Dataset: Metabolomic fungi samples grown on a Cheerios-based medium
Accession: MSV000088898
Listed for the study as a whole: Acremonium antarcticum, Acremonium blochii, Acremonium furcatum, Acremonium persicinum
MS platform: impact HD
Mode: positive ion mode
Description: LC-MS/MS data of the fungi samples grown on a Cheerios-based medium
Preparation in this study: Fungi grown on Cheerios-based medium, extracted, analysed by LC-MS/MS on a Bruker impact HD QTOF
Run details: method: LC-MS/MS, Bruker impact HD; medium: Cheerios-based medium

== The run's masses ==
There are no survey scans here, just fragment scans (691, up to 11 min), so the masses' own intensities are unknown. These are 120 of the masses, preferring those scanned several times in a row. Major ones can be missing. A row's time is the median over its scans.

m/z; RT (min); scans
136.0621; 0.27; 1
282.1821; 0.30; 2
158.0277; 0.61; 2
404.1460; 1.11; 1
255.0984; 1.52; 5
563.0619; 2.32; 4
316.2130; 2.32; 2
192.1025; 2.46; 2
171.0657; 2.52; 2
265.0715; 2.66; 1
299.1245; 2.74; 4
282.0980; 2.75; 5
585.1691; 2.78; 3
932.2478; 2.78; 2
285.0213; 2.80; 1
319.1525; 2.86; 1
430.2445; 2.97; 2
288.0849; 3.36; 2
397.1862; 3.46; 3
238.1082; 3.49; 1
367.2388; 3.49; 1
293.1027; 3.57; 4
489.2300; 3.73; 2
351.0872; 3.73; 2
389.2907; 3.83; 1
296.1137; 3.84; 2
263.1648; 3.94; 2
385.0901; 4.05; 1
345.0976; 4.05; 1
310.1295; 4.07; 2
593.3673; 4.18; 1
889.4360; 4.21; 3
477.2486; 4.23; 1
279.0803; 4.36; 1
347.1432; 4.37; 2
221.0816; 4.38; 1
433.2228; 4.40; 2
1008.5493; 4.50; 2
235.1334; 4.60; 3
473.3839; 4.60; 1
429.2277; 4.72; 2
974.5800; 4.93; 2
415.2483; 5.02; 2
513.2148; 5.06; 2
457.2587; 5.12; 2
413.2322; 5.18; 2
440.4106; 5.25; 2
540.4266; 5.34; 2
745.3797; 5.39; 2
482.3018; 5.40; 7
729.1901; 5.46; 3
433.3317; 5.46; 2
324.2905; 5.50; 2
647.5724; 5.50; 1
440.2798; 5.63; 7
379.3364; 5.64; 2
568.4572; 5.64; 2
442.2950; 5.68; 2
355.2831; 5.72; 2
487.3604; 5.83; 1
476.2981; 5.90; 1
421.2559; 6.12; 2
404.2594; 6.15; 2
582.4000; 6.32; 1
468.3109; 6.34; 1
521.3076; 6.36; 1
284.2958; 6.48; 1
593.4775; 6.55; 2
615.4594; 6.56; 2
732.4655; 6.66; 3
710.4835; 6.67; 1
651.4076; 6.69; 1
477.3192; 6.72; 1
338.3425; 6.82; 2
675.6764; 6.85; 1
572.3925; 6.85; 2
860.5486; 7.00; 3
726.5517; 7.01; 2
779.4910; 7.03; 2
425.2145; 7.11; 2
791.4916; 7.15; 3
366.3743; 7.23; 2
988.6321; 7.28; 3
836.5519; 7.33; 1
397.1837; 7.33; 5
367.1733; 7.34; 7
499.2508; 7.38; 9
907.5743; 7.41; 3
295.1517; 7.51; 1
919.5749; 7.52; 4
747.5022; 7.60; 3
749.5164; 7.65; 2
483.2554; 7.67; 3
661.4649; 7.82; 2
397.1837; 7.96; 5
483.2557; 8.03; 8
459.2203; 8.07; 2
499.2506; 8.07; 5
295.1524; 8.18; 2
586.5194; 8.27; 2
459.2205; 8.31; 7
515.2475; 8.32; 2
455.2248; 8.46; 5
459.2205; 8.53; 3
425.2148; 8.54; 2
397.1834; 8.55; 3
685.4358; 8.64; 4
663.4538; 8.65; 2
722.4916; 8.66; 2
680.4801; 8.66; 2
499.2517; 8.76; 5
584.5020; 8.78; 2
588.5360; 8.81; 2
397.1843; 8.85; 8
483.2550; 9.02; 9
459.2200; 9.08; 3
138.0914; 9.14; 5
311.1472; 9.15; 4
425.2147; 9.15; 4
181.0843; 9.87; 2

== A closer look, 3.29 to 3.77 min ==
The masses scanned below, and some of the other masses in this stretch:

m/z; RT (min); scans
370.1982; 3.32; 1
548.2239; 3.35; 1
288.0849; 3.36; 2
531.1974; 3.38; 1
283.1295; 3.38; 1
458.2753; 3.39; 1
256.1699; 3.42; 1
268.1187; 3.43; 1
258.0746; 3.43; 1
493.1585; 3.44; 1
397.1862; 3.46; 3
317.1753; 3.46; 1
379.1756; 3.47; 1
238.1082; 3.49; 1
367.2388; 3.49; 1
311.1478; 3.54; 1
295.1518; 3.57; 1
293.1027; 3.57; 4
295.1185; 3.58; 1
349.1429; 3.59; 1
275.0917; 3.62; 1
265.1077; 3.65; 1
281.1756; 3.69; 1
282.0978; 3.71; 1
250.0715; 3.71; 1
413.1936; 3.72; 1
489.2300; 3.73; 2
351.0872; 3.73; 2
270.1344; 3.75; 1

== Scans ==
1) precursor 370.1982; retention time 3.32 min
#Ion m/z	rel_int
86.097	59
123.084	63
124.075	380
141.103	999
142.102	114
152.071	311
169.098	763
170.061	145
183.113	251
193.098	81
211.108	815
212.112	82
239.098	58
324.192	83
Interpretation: Likely formula C17H27N3O6 ([M+H]+, ion C17H28N3O6+). (p = 0.76).
Assigned peaks:
- 324.192 = C16H26N3O4+ (CH2O2 lost)
- 211.108 = C10H15N2O3+ (C7H13NO3 lost)
- 193.098 = C10H13N2O2+ (C7H15NO4 lost)
- 183.113 = C9H15N2O2+ (C8H13NO4 lost)
- 170.061 = C11H8NO+
- 169.098 = C8H13N2O2+
- 152.071 = C8H10NO2+
- 141.103 = C7H13N2O+
- 124.075 = C7H10NO+
- 86.097 = C5H12N+

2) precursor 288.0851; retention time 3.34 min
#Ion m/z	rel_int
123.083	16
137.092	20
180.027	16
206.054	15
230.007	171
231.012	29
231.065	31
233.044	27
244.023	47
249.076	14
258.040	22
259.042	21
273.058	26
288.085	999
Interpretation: Tentative composition C15H14NO5+. This scan alone may not settle the call. (p = 0.67).
Assigned peaks:
- 288.085 = precursor
- 258.040 = C13H8NO5+ (C2H6 lost)
- 249.076 = C13H13O5+ (C2HN lost)
- 233.044 = C12H9O5+ (C3H5N lost)
- 231.065 = C13H11O4+ (C2H3NO lost)

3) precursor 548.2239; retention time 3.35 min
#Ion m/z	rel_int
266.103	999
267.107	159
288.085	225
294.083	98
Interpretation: Tentative composition C26H34N3O10+. (p = 0.74).
Assigned peaks:
- 294.083 = C10H16NO9+
- 266.103 = C13H16NO5+

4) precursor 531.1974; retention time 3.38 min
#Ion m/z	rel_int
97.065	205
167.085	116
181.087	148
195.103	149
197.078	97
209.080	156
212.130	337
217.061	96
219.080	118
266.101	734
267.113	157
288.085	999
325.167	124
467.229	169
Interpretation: Tentative composition C26H31N2O10+. This ion alone may not settle the call. (p = 0.67).
Assigned peaks:
- 325.167 = C17H25O6+
- 267.113 = C16H15N2O2+
- 266.101 = C13H16NO5+
- 219.080 = C16H11O+
- 217.061 = C11H9N2O3+
- 212.130 = C11H18NO3+
- 209.080 = C11H13O4+
- 197.078 = C5H13N2O6+
- 195.103 = C11H15O3+
- 181.087 = C10H13O3+
- 167.085 = C13H11+
- 97.065 = C6H9O+

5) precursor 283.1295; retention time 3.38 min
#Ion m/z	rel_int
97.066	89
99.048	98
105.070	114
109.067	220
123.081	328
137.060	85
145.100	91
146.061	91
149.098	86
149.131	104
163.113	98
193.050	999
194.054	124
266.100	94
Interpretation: Candidate ion formulas, none certain: C13H19N2O5+, score 0.75. If right, neutral C13H18N2O5, [M+H]+. If C13H19N2O5+: assigned product ions: 193.050 C10H9O4+, 163.113 C11H15O+, 149.098 C10H13O+, 146.061 C9H8NO+, 145.100 C11H13+, 105.070 C8H9+, 97.066 C6H9O+.

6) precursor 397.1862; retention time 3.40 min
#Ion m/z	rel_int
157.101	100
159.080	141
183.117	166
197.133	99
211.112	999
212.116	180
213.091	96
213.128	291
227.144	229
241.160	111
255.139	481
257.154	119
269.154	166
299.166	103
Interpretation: Likely formula C20H28O8 ([M+H]+, ion C20H29O8+). (p = 0.99).
Assigned peaks:
- 299.166 = C19H23O3+
- 269.154 = C18H21O2+
- 257.154 = C17H21O2+ (C3H8O6 lost)
- 255.139 = C17H19O2+
- 241.160 = C17H21O+ (C3H8O7 lost)
- 227.144 = C16H19O+ (C4H10O7 lost)
- 213.128 = C15H17O+ (C5H12O7 lost)
- 213.091 = C14H13O2+
- 211.112 = C15H15O+
- 197.133 = C15H17+
- 183.117 = C14H15+
- 159.080 = C11H11O+
- 157.101 = C12H13+

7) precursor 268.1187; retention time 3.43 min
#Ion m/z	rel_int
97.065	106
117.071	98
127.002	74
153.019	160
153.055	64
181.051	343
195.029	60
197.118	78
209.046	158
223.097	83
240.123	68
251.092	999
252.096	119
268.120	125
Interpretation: Tentative composition C13H18NO5+. (p = 0.82).
Assigned peaks:
- 268.120 = precursor
- 251.092 = C13H15O5+ (NH3 lost)
- 240.123 = C12H18NO4+ (CO lost)
- 223.097 = C12H15O4+ (CH3NO lost)
- 209.046 = C10H9O5+ (C3H9N lost)
- 197.118 = C11H17O3+ (C2HNO2 lost)
- 195.029 = C9H7O5+ (C4H11N lost)
- 181.051 = C9H9O4+ (C4H9NO lost)
- 153.055 = C8H9O3+ (C5H9NO2 lost)
- 153.019 = C7H5O4+ (C6H13NO lost)
- 127.002 = C5H3O4+ (C8H15NO lost)
- 117.071 = C9H9+ (C4H9NO5 lost)
- 97.065 = C6H9O+ (C7H9NO4 lost)

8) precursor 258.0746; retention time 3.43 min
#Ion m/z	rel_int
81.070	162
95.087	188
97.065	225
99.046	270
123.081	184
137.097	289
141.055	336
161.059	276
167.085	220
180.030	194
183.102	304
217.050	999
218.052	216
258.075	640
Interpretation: Not annotated.

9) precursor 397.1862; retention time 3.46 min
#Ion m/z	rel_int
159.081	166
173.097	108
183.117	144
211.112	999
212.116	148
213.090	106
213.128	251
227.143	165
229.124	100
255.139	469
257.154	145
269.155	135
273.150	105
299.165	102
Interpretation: Likely formula C20H28O8 ([M+H]+, ion C20H29O8+). (p = 0.99).
Assigned peaks:
- 299.165 = C19H23O3+
- 273.150 = C17H21O3+ (C3H8O5 lost)
- 269.155 = C18H21O2+
- 257.154 = C17H21O2+ (C3H8O6 lost)
- 255.139 = C17H19O2+
- 229.124 = C15H17O2+ (C5H12O6 lost)
- 227.143 = C16H19O+ (C4H10O7 lost)
- 213.128 = C15H17O+ (C5H12O7 lost)
- 213.090 = C14H13O2+
- 211.112 = C15H15O+
- 183.117 = C14H15+
- 173.097 = C12H13O+
- 159.081 = C11H11O+

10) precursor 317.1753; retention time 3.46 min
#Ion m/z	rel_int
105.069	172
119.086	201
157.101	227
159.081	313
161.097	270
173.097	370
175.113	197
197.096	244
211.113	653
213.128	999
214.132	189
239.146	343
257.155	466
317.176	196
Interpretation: Composition C19H25O4+; not identified further. (p = 0.99).
Assigned peaks:
- 317.176 = precursor
- 257.155 = C17H21O2+ (C2H4O2 lost)
- 213.128 = C15H17O+ (C4H8O3 lost)
- 211.113 = C15H15O+ (C4H10O3 lost)
- 197.096 = C14H13O+ (C5H12O3 lost)
- 175.113 = C12H15O+ (C7H10O3 lost)
- 173.097 = C12H13O+ (C7H12O3 lost)
- 161.097 = C11H13O+ (C8H12O3 lost)
- 159.081 = C11H11O+ (C8H14O3 lost)
- 157.101 = C12H13+ (C7H12O4 lost)
- 119.086 = C9H11+ (C10H14O4 lost)
- 105.069 = C8H9+

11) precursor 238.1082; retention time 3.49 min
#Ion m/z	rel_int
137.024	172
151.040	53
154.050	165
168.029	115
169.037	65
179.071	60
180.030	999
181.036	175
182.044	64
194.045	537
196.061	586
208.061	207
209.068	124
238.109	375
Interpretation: Likely formula C12H15NO4 ([M+H]+, ion C12H16NO4+). (p = 0.79).
Assigned peaks:
- 238.109 = precursor
- 208.061 = C10H10NO4+ (C2H6 lost)
- 196.061 = C9H10NO4+ (C3H6 lost)
- 194.045 = C9H8NO4+ (C3H8 lost)
- 180.030 = C8H6NO4+ (C4H10 lost)
- 179.071 = C10H11O3+ (C2H5NO lost)
- 168.029 = C7H6NO4+ (C5H10 lost)
- 154.050 = C7H8NO3+ (C5H8O lost)
- 151.040 = C8H7O3+ (C4H9NO lost)
- 137.024 = C7H5O3+ (C5H11NO lost)

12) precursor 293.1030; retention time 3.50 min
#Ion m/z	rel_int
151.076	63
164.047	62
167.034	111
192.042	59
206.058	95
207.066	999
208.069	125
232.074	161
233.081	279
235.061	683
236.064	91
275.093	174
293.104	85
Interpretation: Likely formula C15H16O6 ([M+H]+, ion C15H17O6+). (p = 0.93).
Assigned peaks:
- 293.104 = precursor
- 275.093 = C15H15O5+ (H2O lost)
- 235.061 = C12H11O5+ (C3H6O lost)
- 233.081 = C13H13O4+ (C2H4O2 lost)
- 207.066 = C11H11O4+ (C4H6O2 lost)
- 167.034 = C8H7O4+ (C7H10O2 lost)
- 151.076 = C9H11O2+ (C6H6O4 lost)
Structure candidates for C15H16O6 [M+H]+, most likely first:
- LL-Z1640-6, COc1cc(O)c2c(=O)oc(CC(O)CC(C)=O)cc2c1 0.12
- Lunatinin C/D, CC(=O)CC(O)Cc1cc2cc(O)c(C)c(O)c2c(=O)o1 0.06
- something else 0.82

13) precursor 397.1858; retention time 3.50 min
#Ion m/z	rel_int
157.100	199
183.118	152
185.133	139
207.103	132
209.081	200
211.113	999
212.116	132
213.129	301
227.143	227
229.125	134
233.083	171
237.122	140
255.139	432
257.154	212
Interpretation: Likely formula C20H28O8 ([M+H]+, ion C20H29O8+). (p = 0.92).
Assigned peaks:
- 257.154 = C17H21O2+ (C3H8O6 lost)
- 255.139 = C17H19O2+
- 233.083 = C13H13O4+ (C7H16O4 lost)
- 229.125 = C15H17O2+ (C5H12O6 lost)
- 227.143 = C16H19O+ (C4H10O7 lost)
- 213.129 = C15H17O+ (C5H12O7 lost)
- 211.113 = C15H15O+
- 209.081 = C11H13O4+ (C9H16O4 lost)
- 207.103 = C12H15O3+ (C8H14O5 lost)
- 185.133 = C14H17+
- 183.118 = C14H15+
- 157.100 = C12H13+

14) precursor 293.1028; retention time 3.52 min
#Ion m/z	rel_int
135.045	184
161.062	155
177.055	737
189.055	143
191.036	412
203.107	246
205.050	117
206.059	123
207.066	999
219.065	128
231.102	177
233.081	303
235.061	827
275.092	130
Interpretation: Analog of 3-(2,4-dihydroxypentyl)-8-hydroxy-6-methoxyisochromen-1-one (COc1cc(O)c2c(=O)oc(CC(O)CC(C)O)cc2c1); mass difference -2.0157, -H2. Formula C15H16O6, [M+H]+. The link is tentative.
Assigned peaks:
- 275.092 = C15H15O5+ (H2O lost)
- 235.061 = C12H11O5+ (C3H6O lost)
- 233.081 = C13H13O4+ (C2H4O2 lost)
- 231.102 = C14H15O3+ (CH2O3 lost)
- 219.065 = C12H11O4+ (C3H6O2 lost)
- 207.066 = C11H11O4+ (C4H6O2 lost)
- 205.050 = C11H9O4+ (C4H8O2 lost)
- 203.107 = C13H15O2+ (C2H2O4 lost)
- 191.036 = C10H7O4+ (C5H10O2 lost)
- 189.055 = C11H9O3+ (C4H8O3 lost)
- 177.055 = C10H9O3+ (C5H8O3 lost)
- 135.045 = C8H7O2+ (C7H10O4 lost)

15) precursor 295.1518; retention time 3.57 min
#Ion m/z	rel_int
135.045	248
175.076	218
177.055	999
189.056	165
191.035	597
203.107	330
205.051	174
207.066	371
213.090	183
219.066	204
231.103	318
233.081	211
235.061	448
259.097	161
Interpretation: Tentative composition C16H23O5+. This scan alone may not settle the call. (p = 0.61).
Assigned peaks:
- 233.081 = C13H13O4+
- 231.103 = C14H15O3+
- 213.090 = C14H13O2+
- 207.066 = C11H11O4+ (C5H12O lost)
- 203.107 = C13H15O2+ (C3H8O3 lost)
- 177.055 = C10H9O3+ (C6H14O2 lost)
- 175.076 = C11H11O2+ (C5H12O3 lost)
- 135.045 = C8H7O2+ (C8H16O3 lost)

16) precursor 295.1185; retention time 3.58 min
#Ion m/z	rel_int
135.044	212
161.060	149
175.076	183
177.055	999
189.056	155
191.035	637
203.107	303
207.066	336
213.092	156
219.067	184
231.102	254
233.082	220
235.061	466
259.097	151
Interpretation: Level 3: C15H18O6 | [M+H]+ | 3-(2,4-dihydroxypentyl)-8-hydroxy-6-methoxyisochromen-1-one or isomer | COc1cc(O)c2c(=O)oc(CC(O)CC(C)O)cc2c1.
Assigned peaks:
- 259.097 = C15H15O4+ (2 H2O lost)
- 235.061 = C12H11O5+ (C3H8O lost)
- 233.082 = C13H13O4+ (C2H6O2 lost)
- 231.102 = C14H15O3+ (CH2O2 + H2O lost)
- 219.067 = C12H11O4+ (C3H8O2 lost)
- 213.092 = C14H13O2+
- 207.066 = C11H11O4+ (C4H8O2 lost)
- 203.107 = C13H15O2+ (C2H4O4 lost)
- 191.035 = C10H7O4+ (C5H12O2 lost)
- 189.056 = C11H9O3+ (C4H10O3 lost)
- 177.055 = C10H9O3+ (C5H10O3 lost)
- 175.076 = C11H11O2+ (C4H8O4 lost)
- 161.060 = C10H9O2+ (C5H10O4 lost)
- 135.044 = C8H7O2+ (C7H12O4 lost)

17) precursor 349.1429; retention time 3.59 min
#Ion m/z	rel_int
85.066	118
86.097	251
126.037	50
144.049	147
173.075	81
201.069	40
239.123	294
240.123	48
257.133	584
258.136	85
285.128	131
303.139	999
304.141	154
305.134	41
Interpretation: Candidate ion formulas, none certain: C14H25N2O6S+, score 0.60. If right, neutral C14H24N2O6S, [M+H]+. If C14H25N2O6S+: peaks explained: 303.139 C13H23N2O4S+, 285.128 C13H21N2O3S+, 257.133 C12H21N2O2S+, 201.069 C8H13N2O2S+, 173.075 C7H13N2OS+, 144.049 C6H10NOS+, 126.037 C6H8NS+, 86.097 C5H12N+, 85.066 C5H9O+. Losses from the precursor: CH2O2 to 303.139, CH2O2 + H2O to 285.128.

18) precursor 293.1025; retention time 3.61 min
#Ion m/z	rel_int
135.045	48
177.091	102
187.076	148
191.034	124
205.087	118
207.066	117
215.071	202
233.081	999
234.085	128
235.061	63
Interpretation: Tentatively LL-Z1640-6, COc1cc(O)c2c(=O)oc(CC(O)CC(C)=O)cc2c1 or a related isomer (C15H16O6, [M+H]+). (p = 0.51).
Assigned peaks:
- 235.061 = C12H11O5+ (C3H6O lost)
- 233.081 = C13H13O4+ (C2H4O2 lost)
- 215.071 = C13H11O3+ (C2H6O3 lost)
- 207.066 = C11H11O4+ (C4H6O2 lost)
- 205.087 = C12H13O3+ (C3H4O3 lost)
- 191.034 = C10H7O4+ (C5H10O2 lost)
- 187.076 = C12H11O2+ (C3H6O4 lost)
- 177.091 = C11H13O2+ (C4H4O4 lost)
- 135.045 = C8H7O2+ (C7H10O4 lost)
Structure candidates for C15H16O6 [M+H]+, most likely first:
- LL-Z1640-6, COc1cc(O)c2c(=O)oc(CC(O)CC(C)=O)cc2c1 0.33
- Lunatinin C/D, CC(=O)CC(O)Cc1cc2cc(O)c(C)c(O)c2c(=O)o1 0.10
- something else 0.57

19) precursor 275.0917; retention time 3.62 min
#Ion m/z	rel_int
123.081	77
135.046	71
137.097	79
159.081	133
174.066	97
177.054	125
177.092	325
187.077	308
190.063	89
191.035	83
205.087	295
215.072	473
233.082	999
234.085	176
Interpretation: Appears at about the same time as scan 18, and the two masses fit one molecule, C15H16O6, as [M+H]+ there and [M+H-H2O]+ here. That would make the ion C15H15O5+.
Assigned peaks:
- 233.082 = C13H13O4+ (C2H2O lost)
- 215.072 = C13H11O3+ (C2H4O2 lost)
- 205.087 = C12H13O3+ (C3H2O2 lost)
- 191.035 = C10H7O4+ (C5H8O lost)
- 187.077 = C12H11O2+ (C3H4O3 lost)
- 177.092 = C11H13O2+ (C4H2O3 lost)
- 177.054 = C10H9O3+ (C5H6O2 lost)
- 159.081 = C11H11O+ (C4H4O4 lost)

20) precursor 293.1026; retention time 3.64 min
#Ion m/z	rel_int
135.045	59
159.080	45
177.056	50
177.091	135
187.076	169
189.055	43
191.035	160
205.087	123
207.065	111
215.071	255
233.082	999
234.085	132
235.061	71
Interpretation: Tentatively LL-Z1640-6, COc1cc(O)c2c(=O)oc(CC(O)CC(C)=O)cc2c1 or a related isomer (C15H16O6, [M+H]+). (p = 0.50).
Assigned peaks:
- 235.061 = C12H11O5+ (C3H6O lost)
- 233.082 = C13H13O4+ (C2H4O2 lost)
- 215.071 = C13H11O3+ (C2H6O3 lost)
- 207.065 = C11H11O4+ (C4H6O2 lost)
- 205.087 = C12H13O3+ (C3H4O3 lost)
- 191.035 = C10H7O4+ (C5H10O2 lost)
- 189.055 = C11H9O3+ (C4H8O3 lost)
- 187.076 = C12H11O2+ (C3H6O4 lost)
- 177.091 = C11H13O2+ (C4H4O4 lost)
- 177.056 = C10H9O3+ (C5H8O3 lost)
- 159.080 = C11H11O+ (C4H6O5 lost)
- 135.045 = C8H7O2+ (C7H10O4 lost)
Structure candidates for C15H16O6 [M+H]+, most likely first:
- LL-Z1640-6, COc1cc(O)c2c(=O)oc(CC(O)CC(C)=O)cc2c1 0.33
- Lunatinin C/D, CC(=O)CC(O)Cc1cc2cc(O)c(C)c(O)c2c(=O)o1 0.10
- something else 0.57

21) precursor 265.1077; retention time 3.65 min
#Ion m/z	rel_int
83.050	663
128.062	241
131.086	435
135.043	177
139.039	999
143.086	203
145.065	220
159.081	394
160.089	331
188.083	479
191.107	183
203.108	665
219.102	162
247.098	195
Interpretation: Likely formula C14H16O5 ([M+H]+, ion C14H17O5+). (p = 0.96).
Assigned peaks:
- 247.098 = C14H15O4+ (H2O lost)
- 219.102 = C13H15O3+ (CH2O2 lost)
- 203.108 = C13H15O2+ (CH2O3 lost)
- 191.107 = C12H15O2+ (C2H2O3 lost)
- 159.081 = C11H11O+ (C3H6O4 lost)
- 145.065 = C10H9O+ (C4H8O4 lost)
- 143.086 = C11H11+ (C3H6O5 lost)
- 139.039 = C7H7O3+ (C7H10O2 lost)
- 131.086 = C10H11+ (C4H6O5 lost)
- 83.050 = C5H7O+ (C9H10O4 lost)
Structure candidates for C14H16O5 [M+H]+, most likely first:
- Infectopyrone, COc1cc(C(C)=CC(C)=CC(=O)O)oc(=O)c1C 0.19
- something else 0.81

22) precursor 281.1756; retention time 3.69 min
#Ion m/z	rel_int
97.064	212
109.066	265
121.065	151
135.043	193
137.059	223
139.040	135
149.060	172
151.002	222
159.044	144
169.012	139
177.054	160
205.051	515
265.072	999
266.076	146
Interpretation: Likely formula C16H24O4 ([M+H]+, ion C16H25O4+). Much of the strong signal is not assigned to this ion.

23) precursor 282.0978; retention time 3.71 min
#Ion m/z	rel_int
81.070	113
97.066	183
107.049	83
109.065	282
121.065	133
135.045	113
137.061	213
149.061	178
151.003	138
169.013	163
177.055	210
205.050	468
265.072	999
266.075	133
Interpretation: Tentative composition C13H16NO6+. (p = 0.80).
Assigned peaks:
- 265.072 = C13H13O6+ (NH3 lost)
- 205.050 = C11H9O4+ (C2H7NO2 lost)
- 177.055 = C10H9O3+ (C3H7NO3 lost)
- 169.013 = C7H5O5+ (C6H11NO lost)
- 149.061 = C9H9O2+ (C4H7NO4 lost)
- 135.045 = C8H7O2+ (C5H9NO4 lost)
- 121.065 = C8H9O+ (C5H7NO5 lost)
- 109.065 = C7H9O+ (C6H7NO5 lost)
- 107.049 = C7H7O+ (C6H9NO5 lost)
- 97.066 = C6H9O+ (C7H7NO5 lost)
- 81.070 = C6H9+

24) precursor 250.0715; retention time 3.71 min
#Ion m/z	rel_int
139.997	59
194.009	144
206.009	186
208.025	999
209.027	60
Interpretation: Tentative composition C12H12NO5+. This ion alone may not settle the call. (p = 0.59).
Assigned peaks:
- 208.025 = C9H6NO5+ (C3H6 lost)

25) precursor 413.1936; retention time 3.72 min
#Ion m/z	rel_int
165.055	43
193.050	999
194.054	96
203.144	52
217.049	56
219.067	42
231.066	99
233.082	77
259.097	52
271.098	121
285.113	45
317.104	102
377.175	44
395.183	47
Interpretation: Candidate ion formulas, none certain: C24H29O6+, score 0.62; C22H30NaO6+, score 0.19. If C24H29O6+: assigned ions: 377.175 C24H25O4+, 317.104 C17H17O6+, 285.113 C17H17O4+, 271.098 C16H15O4+, 259.097 C15H15O4+, 233.082 C13H13O4+, 231.066 C13H11O4+, 219.067 C12H11O4+, 217.049 C12H9O4+, 203.144 C14H19O+, 193.050 C10H9O4+, 165.055 C9H9O3+.

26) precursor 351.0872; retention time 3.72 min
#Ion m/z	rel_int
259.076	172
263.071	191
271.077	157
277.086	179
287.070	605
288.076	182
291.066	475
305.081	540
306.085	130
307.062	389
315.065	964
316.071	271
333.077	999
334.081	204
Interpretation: Tentative composition C20H15O6+. This scan alone may not settle the call. (p = 0.89).
Assigned peaks:
- 333.077 = C20H13O5+ (H2O lost)
- 315.065 = C20H11O4+ (2 H2O lost)
- 307.062 = C18H11O5+ (C2H4O lost)
- 305.081 = C19H13O4+ (CH2O2 lost)
- 291.066 = C18H11O4+ (C2H4O2 lost)
- 287.070 = C19H11O3+ (CH2O2 + H2O lost)
- 277.086 = C18H13O3+ (C2H2O3 lost)
- 271.077 = C19H11O2+ (CH4O4 lost)
- 263.071 = C17H11O3+ (C3H4O3 lost)
- 259.076 = C18H11O2+ (C2H4O4 lost)

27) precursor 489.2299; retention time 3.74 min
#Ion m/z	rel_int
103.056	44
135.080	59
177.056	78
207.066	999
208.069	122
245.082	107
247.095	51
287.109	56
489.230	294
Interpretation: Candidate ion formulas, none certain: C28H30FN4O3+, score 0.10.

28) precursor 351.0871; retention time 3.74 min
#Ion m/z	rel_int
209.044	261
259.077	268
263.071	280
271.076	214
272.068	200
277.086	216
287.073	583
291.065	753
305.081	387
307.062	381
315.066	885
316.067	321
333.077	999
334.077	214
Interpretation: Composition C20H15O6+; not identified further. This scan alone may not settle the call. (p = 0.92).
Assigned peaks:
- 333.077 = C20H13O5+ (H2O lost)
- 315.066 = C20H11O4+ (2 H2O lost)
- 307.062 = C18H11O5+ (C2H4O lost)
- 305.081 = C19H13O4+ (CH2O2 lost)
- 291.065 = C18H11O4+ (C2H4O2 lost)
- 287.073 = C19H11O3+ (CH2O2 + H2O lost)
- 277.086 = C18H13O3+ (C2H2O3 lost)
- 271.076 = C19H11O2+ (CH4O4 lost)
- 263.071 = C17H11O3+ (C3H4O3 lost)
- 259.077 = C18H11O2+ (C2H4O4 lost)
- 209.044 = C10H9O5+ (C10H6O lost)

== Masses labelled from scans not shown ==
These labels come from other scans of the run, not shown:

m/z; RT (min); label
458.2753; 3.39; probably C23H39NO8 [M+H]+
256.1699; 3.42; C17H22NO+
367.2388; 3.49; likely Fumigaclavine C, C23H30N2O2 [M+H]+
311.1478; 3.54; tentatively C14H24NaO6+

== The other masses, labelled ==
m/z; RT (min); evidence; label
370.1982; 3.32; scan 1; probably C17H27N3O6 [M+H]+
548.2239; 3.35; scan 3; tentatively C26H34N3O10+
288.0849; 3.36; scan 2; tentatively C15H14NO5+
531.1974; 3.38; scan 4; tentatively C26H31N2O10+
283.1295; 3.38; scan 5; unknown
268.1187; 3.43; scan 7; tentatively C13H18NO5+
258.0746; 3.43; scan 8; unknown
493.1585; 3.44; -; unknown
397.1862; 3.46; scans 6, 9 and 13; probably C20H28O8 [M+H]+
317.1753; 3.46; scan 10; C19H25O4+
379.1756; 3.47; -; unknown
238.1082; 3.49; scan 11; probably C12H15NO4 [M+H]+
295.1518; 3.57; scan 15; tentatively C16H23O5+
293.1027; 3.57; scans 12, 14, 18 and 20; tentatively LL-Z1640-6 or an isomer, C15H16O6 [M+H]+
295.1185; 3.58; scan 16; tentatively 3-(2,4-dihydroxypentyl)-8-hydroxy-6-methoxyisochromen-1-one or an isomer, C15H18O6 [M+H]+
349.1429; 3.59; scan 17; unknown
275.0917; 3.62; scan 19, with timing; probably [M+H-H2O]+ of the molecule that gives 293.1027 (tentatively LL-Z1640-6 or an isomer)
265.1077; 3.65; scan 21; probably C14H16O5 [M+H]+
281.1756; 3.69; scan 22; probably C16H24O4 [M+H]+ (the spectrum may be mixed)
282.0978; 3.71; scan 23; tentatively C13H16NO6+
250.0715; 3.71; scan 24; tentatively C12H12NO5+
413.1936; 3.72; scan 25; unknown
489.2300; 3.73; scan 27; unknown
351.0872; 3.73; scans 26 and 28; tentatively C20H15O6+
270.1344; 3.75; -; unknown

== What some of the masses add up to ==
- At 3.57 min, 2 masses probably come from one molecule, tentatively LL-Z1640-6 or an isomer (C15H16O6): 293.1027 [M+H]+ and 275.0917 [M+H-H2O]+.